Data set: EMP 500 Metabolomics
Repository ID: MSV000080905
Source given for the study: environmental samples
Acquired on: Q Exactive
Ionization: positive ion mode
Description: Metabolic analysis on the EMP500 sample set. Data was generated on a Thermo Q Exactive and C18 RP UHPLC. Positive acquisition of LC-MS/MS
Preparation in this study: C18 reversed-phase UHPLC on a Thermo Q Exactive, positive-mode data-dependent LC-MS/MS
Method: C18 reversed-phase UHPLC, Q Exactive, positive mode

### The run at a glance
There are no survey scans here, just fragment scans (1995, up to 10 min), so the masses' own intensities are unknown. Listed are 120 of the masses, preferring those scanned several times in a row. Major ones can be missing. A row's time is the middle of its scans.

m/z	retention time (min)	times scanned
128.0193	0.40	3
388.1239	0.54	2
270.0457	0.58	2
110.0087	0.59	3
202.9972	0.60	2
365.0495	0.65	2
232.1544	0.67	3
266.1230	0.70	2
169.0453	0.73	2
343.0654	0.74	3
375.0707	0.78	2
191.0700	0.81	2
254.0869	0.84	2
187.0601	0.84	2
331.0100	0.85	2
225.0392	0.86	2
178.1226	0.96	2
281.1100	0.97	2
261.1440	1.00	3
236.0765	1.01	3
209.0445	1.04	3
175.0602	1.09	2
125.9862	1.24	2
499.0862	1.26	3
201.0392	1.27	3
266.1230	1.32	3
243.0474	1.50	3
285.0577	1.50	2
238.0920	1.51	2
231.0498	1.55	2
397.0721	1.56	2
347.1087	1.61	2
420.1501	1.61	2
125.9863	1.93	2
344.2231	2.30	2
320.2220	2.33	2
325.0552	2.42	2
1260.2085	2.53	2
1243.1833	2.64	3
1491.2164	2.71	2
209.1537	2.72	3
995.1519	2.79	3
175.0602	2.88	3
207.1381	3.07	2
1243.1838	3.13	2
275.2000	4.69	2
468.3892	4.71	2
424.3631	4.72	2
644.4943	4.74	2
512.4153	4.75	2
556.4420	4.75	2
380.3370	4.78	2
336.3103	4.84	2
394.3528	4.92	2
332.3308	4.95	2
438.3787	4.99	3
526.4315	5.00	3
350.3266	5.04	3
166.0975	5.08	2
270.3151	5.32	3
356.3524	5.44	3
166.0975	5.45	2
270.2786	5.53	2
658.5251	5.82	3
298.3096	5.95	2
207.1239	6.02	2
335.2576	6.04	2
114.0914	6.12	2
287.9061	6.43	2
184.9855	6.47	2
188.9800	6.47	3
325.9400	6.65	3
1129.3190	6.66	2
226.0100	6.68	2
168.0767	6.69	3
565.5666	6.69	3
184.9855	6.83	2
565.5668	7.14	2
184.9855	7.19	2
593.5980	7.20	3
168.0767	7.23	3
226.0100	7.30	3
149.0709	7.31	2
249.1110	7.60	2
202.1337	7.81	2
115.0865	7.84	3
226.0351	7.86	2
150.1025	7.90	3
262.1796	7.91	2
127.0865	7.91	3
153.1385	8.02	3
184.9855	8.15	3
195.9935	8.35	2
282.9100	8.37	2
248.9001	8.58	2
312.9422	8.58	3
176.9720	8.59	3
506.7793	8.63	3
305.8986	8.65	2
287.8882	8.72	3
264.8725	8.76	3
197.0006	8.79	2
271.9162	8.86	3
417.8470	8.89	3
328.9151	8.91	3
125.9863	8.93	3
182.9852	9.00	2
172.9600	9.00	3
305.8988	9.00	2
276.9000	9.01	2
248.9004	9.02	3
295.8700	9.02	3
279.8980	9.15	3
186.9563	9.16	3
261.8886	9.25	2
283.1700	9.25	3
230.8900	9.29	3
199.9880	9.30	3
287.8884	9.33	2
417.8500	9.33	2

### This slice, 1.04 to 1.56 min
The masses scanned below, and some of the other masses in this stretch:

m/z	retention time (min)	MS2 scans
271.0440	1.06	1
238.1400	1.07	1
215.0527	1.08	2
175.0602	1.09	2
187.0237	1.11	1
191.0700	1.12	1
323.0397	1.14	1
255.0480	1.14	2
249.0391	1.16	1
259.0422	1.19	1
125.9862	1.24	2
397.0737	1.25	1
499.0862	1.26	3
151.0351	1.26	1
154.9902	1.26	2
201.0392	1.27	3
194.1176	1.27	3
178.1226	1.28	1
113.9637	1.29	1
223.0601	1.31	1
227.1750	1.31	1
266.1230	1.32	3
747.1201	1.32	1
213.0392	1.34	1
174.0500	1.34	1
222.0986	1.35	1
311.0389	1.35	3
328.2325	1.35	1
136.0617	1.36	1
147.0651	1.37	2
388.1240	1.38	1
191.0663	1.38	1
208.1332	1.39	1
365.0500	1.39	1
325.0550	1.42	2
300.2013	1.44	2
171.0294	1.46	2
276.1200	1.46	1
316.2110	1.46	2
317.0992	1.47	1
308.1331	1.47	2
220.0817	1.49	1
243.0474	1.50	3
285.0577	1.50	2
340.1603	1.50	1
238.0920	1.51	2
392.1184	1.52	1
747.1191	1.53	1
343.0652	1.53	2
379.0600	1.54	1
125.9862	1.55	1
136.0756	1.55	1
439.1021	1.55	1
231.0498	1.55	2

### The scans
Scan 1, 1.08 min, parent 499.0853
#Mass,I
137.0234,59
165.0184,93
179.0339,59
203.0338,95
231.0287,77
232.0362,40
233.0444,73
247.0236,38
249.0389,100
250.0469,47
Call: The ion is C24H19O12+. Likely class: Tannins.
Peaks: 137.0234: C7H5O3+; 165.0184: C8H5O4+; 179.0339: C9H7O4+; 203.0338: C11H7O4+; 231.0287: C12H7O5+; 232.0362: C12H8O5+•; 233.0444: C12H9O5+; 247.0236: C12H7O6+; 249.0389: C12H9O6+; 250.0469: C12H10O6+•

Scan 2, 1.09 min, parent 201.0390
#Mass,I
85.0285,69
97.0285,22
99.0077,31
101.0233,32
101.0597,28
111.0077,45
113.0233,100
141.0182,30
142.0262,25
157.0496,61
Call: The ion is C8H9O6+.
Peaks: 85.0285: C4H5O2+; 97.0285: C5H5O2+; 99.0077: C4H3O3+; 101.0233: C4H5O3+; 101.0597: C5H9O2+ (C3O4 lost); 111.0077: C5H3O3+ (C3H6O3 lost); 113.0233: C5H5O3+ (C3H4O3 lost); 141.0182: C6H5O4+ (C2H4O2 lost); 142.0262: C6H6O4+•; 157.0496: C7H9O4+ (CO2 lost)

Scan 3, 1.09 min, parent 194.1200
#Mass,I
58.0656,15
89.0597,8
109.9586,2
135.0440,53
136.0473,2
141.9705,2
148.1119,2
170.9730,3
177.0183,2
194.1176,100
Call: Ion C11H16NO2+, likely [M+H]+ of C11H15NO2; structure open.
Peaks: 58.0656: C3H8N+; 135.0440: C8H7O2+ (C3H9N lost); 148.1119: C10H14N+ (CH2O2 lost); 194.1176: precursor
Structure candidates for C11H15NO2 [M+H]+, most likely first: Butyl 4-aminobenzoate, CCCCOC(=O)c1ccc(N)cc1 0.20; pentyl pyridine-4-carboxylate, CCCCCOC(=O)c1ccncc1 0.04; something else 0.76

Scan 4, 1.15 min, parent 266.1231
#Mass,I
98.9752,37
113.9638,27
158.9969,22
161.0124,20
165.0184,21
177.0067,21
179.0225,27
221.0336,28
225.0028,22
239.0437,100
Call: Best ion formula, uncertain: C11H16N5O3+. A better scan would help confirm this. Some main peaks are unassigned, so the spectrum may be mixed.

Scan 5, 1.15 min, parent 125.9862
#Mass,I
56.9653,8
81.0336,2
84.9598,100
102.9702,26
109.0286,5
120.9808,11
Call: Likely calcium adduct ion: CaC3H4NO2+.

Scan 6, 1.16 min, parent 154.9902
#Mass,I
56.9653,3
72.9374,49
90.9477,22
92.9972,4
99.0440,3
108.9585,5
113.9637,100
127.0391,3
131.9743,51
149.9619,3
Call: Likely inorganic or metal-containing ion.

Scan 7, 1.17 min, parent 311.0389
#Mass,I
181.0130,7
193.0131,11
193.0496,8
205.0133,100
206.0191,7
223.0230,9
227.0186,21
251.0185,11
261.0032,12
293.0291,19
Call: The ion is C13H11O9+.
Peaks: 181.0130: C8H5O5+; 193.0131: C9H5O5+; 193.0496: C10H9O4+; 223.0230: C10H7O6+ (C3H4O3 lost); 227.0186: C9H7O7+ (C4H4O2 lost); 251.0185: C11H7O7+ (C2H4O2 lost); 293.0291: C13H9O8+ (H2O lost)

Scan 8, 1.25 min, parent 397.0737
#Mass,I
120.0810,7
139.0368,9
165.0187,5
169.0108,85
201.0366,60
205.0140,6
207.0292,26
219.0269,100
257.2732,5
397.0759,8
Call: Low-mass fragments fit 120.0810 C8H10N+. Tentative formulas, best first: C15H18NaO11+ 0.49. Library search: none.

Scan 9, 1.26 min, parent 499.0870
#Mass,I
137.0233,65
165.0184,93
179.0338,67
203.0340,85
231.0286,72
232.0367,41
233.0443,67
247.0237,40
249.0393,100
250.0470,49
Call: The ion is C24H19O12+.
Peaks: 137.0233: C7H5O3+; 165.0184: C8H5O4+; 179.0338: C9H7O4+; 203.0340: C11H7O4+; 231.0286: C12H7O5+; 232.0367: C12H8O5+•; 233.0443: C12H9O5+; 247.0237: C12H7O6+; 249.0393: C12H9O6+; 250.0470: C12H10O6+•

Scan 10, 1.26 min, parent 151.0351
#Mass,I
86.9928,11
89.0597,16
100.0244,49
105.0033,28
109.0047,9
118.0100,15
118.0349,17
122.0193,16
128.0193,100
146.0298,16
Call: Likely magnesium adduct ion: MgC5H7N2O2+. A better scan would help confirm this.

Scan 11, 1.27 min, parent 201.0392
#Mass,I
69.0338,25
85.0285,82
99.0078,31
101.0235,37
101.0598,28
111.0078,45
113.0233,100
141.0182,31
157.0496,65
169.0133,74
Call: The ion is C8H9O6+.
Peaks: 69.0338: C4H5O+; 85.0285: C4H5O2+; 99.0078: C4H3O3+; 101.0235: C4H5O3+; 101.0598: C5H9O2+ (C3O4 lost); 111.0078: C5H3O3+ (C3H6O3 lost); 113.0233: C5H5O3+ (C3H4O3 lost); 141.0182: C6H5O4+ (C2H4O2 lost); 157.0496: C7H9O4+ (CO2 lost); 169.0133: C7H5O5+ (CH4O lost)

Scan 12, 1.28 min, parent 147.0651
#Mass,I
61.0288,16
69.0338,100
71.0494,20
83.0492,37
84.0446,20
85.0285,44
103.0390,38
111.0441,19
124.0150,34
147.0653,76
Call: The ion is C6H11O4+.
Peaks: 61.0288: C2H5O2+ (C4H6O2 lost); 69.0338: C4H5O+ (C2H6O3 lost); 71.0494: C4H7O+ (C2H4O3 lost); 83.0492: C5H7O+ (CH2O2 + H2O lost); 85.0285: C4H5O2+ (C2H6O2 lost); 103.0390: C4H7O3+ (C2H4O lost); 111.0441: C6H7O2+ (2 H2O lost); 147.0653: precursor

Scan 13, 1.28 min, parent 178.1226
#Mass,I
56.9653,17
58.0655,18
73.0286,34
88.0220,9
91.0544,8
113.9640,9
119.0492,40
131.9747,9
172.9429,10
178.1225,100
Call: Best ion formula, uncertain: C11H16NO+.

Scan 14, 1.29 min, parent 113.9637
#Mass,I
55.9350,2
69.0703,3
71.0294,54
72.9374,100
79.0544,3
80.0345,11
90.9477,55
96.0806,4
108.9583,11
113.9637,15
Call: Likely iron adduct ion: FeC2H4NO+.

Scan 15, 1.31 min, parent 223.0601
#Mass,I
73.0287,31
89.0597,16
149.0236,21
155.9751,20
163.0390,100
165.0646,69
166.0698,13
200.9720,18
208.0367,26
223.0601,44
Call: The ion is C11H11O5+.
Peaks: 73.0287: C3H5O2+; 149.0236: C8H5O3+ (C3H6O2 lost); 163.0390: C9H7O3+ (C2H4O2 lost); 208.0367: C10H8O5+•; 223.0601: precursor
Structure candidates for C11H10O5 [M+H]+, most likely first: Graphisquinone, COC1=C(OC)C(=O)c2oc(C)cc2C1=O 0.15; something else 0.85

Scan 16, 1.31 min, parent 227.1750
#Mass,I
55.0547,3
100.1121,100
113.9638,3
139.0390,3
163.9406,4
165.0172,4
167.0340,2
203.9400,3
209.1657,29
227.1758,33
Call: Ion C12H23N2O2+, likely [M+H]+ of C12H22N2O2; structure open. A better scan would help confirm this.
Peaks: 100.1121: C6H14N+; 209.1657: C12H21N2O+ (H2O lost); 227.1758: precursor
Structure candidates for C12H22N2O2 [M+H]+, most likely first: 1,8-diazacyclotetradecane-2,7-dione, O=C1CCCCC(=O)NCCCCCCN1 0.35; something else 0.65

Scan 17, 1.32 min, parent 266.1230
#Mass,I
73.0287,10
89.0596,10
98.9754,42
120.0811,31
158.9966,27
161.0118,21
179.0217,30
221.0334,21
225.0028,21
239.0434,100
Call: Low-mass fragments fit 120.0811 C8H10N+, 89.0596 C4H9O2+, 73.0287 C3H5O2+. Commonly read as 120.0811 (phenylalanine immonium), though other structures fit. No confident formula. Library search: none.

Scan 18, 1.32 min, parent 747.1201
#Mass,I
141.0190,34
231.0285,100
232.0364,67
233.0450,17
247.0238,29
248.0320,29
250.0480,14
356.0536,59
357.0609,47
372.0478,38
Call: Best ion formula, uncertain: C36H27O18+. Likely class: Tannins.
Peaks: 141.0190: C6H5O4+; 231.0285: C12H7O5+; 232.0364: C12H8O5+•; 233.0450: C12H9O5+; 247.0238: C12H7O6+; 248.0320: C12H8O6+•; 250.0480: C12H10O6+•; 356.0536: C18H12O8+•; 357.0609: C18H13O8+; 372.0478: C18H12O9+•

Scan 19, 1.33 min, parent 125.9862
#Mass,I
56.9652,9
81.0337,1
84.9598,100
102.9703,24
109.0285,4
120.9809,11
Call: Likely calcium adduct ion: CaC3H4NO2+.

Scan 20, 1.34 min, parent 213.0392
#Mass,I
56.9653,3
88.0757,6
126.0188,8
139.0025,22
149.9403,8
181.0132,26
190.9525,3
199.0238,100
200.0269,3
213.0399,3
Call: Best ion formula, uncertain: C9H9O6+. Another ion of the same compound would help confirm this.
Peaks: 181.0132: C8H5O5+ (CH4O lost); 199.0238: C8H7O6+ (CH2 lost); 213.0399: precursor

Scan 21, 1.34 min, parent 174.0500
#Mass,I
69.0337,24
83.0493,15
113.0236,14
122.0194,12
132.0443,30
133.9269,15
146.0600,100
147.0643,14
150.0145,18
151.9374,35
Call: No confident formula. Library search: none.

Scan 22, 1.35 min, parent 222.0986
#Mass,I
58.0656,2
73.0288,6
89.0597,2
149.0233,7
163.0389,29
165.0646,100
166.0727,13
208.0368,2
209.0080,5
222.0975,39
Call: Best ion formula, uncertain: C8H16NO6+. A better scan would help confirm this.

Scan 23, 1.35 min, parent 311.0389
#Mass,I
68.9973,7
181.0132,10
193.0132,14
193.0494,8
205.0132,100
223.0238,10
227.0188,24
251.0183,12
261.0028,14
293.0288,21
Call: The ion is C13H11O9+.
Peaks: 68.9973: C3HO2+; 181.0132: C8H5O5+; 193.0132: C9H5O5+; 193.0494: C10H9O4+; 223.0238: C10H7O6+ (C3H4O3 lost); 227.0188: C9H7O7+ (C4H4O2 lost); 251.0183: C11H7O7+ (C2H4O2 lost); 293.0288: C13H9O8+ (H2O lost)

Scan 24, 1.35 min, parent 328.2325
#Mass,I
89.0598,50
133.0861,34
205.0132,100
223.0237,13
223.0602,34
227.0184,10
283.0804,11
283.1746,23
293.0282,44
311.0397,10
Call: Best ion formula, uncertain: C14H34NO7+. A better scan would help confirm this. Some main peaks are unassigned, so the spectrum may be mixed.

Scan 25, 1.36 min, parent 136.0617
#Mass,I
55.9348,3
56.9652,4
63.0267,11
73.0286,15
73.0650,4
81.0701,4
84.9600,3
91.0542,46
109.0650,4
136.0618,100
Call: Best ion formula, uncertain: C5H6N5+.

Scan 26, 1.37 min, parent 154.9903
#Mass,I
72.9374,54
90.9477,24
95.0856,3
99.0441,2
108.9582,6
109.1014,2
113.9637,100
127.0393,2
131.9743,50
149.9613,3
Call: Likely inorganic or metal-containing ion.

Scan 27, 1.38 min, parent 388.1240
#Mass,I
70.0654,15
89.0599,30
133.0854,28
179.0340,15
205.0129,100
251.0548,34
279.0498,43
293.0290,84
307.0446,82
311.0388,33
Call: Best ion formula, uncertain: C16H22NO10+.
Peaks: 89.0599: C4H9O2+; 133.0854: C6H13O3+; 179.0340: C9H7O4+; 251.0548: C12H11O6+; 279.0498: C13H11O7+; 293.0290: C13H9O8+; 307.0446: C14H11O8+; 311.0388: C13H11O9+
Structure candidates for C16H18O10 [M+NH4]+, most likely first: COC(=O)C1=C(O)C(C(=O)OC)C2C(C(=O)OC)=C(O)C(C(=O)OC)C12 0.21; something else 0.79

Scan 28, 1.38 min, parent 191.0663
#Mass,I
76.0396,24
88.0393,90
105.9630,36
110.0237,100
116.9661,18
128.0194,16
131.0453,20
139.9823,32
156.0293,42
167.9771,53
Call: [M+H]+ of C6H10N2O5; a weak lead is NC(CC(=O)O)C(=O)NCC(=O)O or something close to it. Likely class: Carboxylic acids and derivatives.
Peaks: 76.0396: C2H6NO2+; 88.0393: C3H6NO2+; 110.0237: C5H4NO2+; 131.0453: C4H7N2O3+ (C2H4O2 lost); 156.0293: C6H6NO4+ (H2O + NH3 lost)

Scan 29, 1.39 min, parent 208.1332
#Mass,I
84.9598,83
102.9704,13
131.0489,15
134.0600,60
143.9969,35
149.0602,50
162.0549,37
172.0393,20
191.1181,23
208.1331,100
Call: The ion is C12H18NO2+. A better scan would help confirm this.

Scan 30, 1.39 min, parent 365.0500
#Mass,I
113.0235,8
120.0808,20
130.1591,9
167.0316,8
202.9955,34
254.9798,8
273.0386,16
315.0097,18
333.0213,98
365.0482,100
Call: Low-mass fragments fit 130.1591 C8H20N+, 120.0808 C8H10N+, 113.0235 C5H5O3+. Commonly read as 120.0808 (phenylalanine immonium), though other structures fit. Tentative formulas, best first: C10H14N4O9P+ 0.17. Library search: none.

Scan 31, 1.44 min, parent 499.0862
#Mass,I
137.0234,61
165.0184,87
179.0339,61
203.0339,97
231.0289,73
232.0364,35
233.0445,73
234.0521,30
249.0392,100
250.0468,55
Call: The ion is C24H19O12+.
Peaks: 137.0234: C7H5O3+; 165.0184: C8H5O4+; 179.0339: C9H7O4+; 203.0339: C11H7O4+; 231.0289: C12H7O5+; 232.0364: C12H8O5+•; 233.0445: C12H9O5+; 234.0521: C12H10O5+•; 249.0392: C12H9O6+; 250.0468: C12H10O6+•

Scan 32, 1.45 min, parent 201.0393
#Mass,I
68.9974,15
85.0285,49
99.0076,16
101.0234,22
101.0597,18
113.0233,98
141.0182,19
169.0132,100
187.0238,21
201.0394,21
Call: Ion C8H9O6+, likely [M+H]+ of C8H8O6; structure open.
Peaks: 68.9974: C3HO2+; 85.0285: C4H5O2+; 99.0076: C4H3O3+; 101.0234: C4H5O3+; 101.0597: C5H9O2+ (C3O4 lost); 113.0233: C5H5O3+ (C3H4O3 lost); 141.0182: C6H5O4+ (C2H4O2 lost); 169.0132: C7H5O5+ (CH4O lost); 187.0238: C7H7O6+ (CH2 lost); 201.0394: precursor

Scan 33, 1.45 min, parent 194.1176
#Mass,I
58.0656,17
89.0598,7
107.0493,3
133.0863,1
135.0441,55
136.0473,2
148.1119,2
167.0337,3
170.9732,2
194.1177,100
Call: Ion C11H16NO2+, likely [M]+ of C11H16NO2; structure open.
Peaks: 58.0656: C3H8N+; 107.0493: C7H7O+ (C4H9NO lost); 135.0441: C8H7O2+ (C3H9N lost); 194.1177: precursor
Structure candidates for C11H16NO2 [M]+, most likely first: (4-carboxyphenyl)methyl-trimethylazanium, C[N+](C)(C)Cc1ccc(C(=O)O)cc1 0.57; (3-carboxyphenyl)methyl-trimethylazanium, C[N+](C)(C)Cc1cccc(C(=O)O)c1 0.06; something else 0.37

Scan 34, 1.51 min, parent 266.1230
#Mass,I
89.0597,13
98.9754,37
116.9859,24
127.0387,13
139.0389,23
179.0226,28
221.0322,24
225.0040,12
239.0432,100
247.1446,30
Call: Low-mass fragments fit 89.0597 C4H9O2+. No confident formula. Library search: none.

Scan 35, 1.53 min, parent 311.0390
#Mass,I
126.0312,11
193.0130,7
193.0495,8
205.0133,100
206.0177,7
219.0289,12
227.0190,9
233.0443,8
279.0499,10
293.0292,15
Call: The ion is C13H11O9+.
Peaks: 126.0312: C6H6O3+•; 193.0130: C9H5O5+; 193.0495: C10H9O4+; 219.0289: C11H7O5+ (C2H4O4 lost); 227.0190: C9H7O7+ (C4H4O2 lost); 233.0443: C12H9O5+ (CH2O4 lost); 293.0292: C13H9O8+ (H2O lost)

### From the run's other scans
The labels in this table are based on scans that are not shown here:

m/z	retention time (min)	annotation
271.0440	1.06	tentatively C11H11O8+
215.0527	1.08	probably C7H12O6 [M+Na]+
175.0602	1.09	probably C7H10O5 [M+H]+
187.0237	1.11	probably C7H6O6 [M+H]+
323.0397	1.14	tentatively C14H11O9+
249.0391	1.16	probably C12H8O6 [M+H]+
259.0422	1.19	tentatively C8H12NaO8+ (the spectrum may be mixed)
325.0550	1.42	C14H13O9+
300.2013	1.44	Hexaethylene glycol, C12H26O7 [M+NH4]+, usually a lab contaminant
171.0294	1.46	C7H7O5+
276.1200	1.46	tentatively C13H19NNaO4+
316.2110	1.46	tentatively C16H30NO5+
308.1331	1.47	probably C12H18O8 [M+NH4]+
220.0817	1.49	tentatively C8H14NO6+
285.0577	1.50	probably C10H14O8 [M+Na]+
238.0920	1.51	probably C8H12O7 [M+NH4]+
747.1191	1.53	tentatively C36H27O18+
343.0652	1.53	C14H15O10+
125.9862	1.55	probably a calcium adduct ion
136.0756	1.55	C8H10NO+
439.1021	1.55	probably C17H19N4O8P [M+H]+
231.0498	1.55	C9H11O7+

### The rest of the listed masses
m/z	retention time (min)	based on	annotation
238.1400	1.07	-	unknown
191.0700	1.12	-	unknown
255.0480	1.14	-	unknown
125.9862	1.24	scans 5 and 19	probably a calcium adduct ion
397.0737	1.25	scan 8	unknown
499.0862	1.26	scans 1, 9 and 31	C24H19O12+
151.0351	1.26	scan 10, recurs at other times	probably a magnesium adduct ion (perhaps background, or a peak's tail)
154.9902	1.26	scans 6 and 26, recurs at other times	probably an inorganic or metal-containing ion (perhaps background, or a peak's tail)
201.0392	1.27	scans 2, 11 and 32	probably C8H8O6 [M+H]+
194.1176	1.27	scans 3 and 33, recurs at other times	probably C11H15NO2 [M+H]+ (perhaps background, or a peak's tail)
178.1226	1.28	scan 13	tentatively C11H16NO+
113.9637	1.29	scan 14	probably an iron adduct ion
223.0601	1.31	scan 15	C11H11O5+
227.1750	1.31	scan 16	probably C12H22N2O2 [M+H]+
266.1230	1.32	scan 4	tentatively C11H16N5O3+ (the spectrum may be mixed)
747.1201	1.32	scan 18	tentatively C36H27O18+
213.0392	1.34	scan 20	tentatively C9H9O6+
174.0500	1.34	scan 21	unknown
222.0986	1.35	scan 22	tentatively C8H16NO6+
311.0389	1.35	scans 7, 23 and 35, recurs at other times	C13H11O9+ (perhaps background, or a peak's tail)
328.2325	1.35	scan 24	tentatively C14H34NO7+ (the spectrum may be mixed)
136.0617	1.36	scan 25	tentatively C5H6N5+
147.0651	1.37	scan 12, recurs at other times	C6H11O4+ (perhaps background, or a peak's tail)
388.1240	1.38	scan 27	tentatively C16H22NO10+
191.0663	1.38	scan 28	tentatively NC(CC(=O)O)C(=O)NCC(=O)O or an isomer, C6H10N2O5 [M+H]+
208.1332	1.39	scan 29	probably C12H18NO2+
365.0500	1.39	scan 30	unknown
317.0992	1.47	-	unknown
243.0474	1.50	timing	probably [M+Na]+ of the molecule that gives 238.0920 (C8H12O7)
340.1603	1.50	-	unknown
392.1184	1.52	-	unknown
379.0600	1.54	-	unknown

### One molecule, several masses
- At 1.51 min, 2 masses probably come from one molecule, C8H12O7: 238.0920 [M+NH4]+ and 243.0474 [M+Na]+.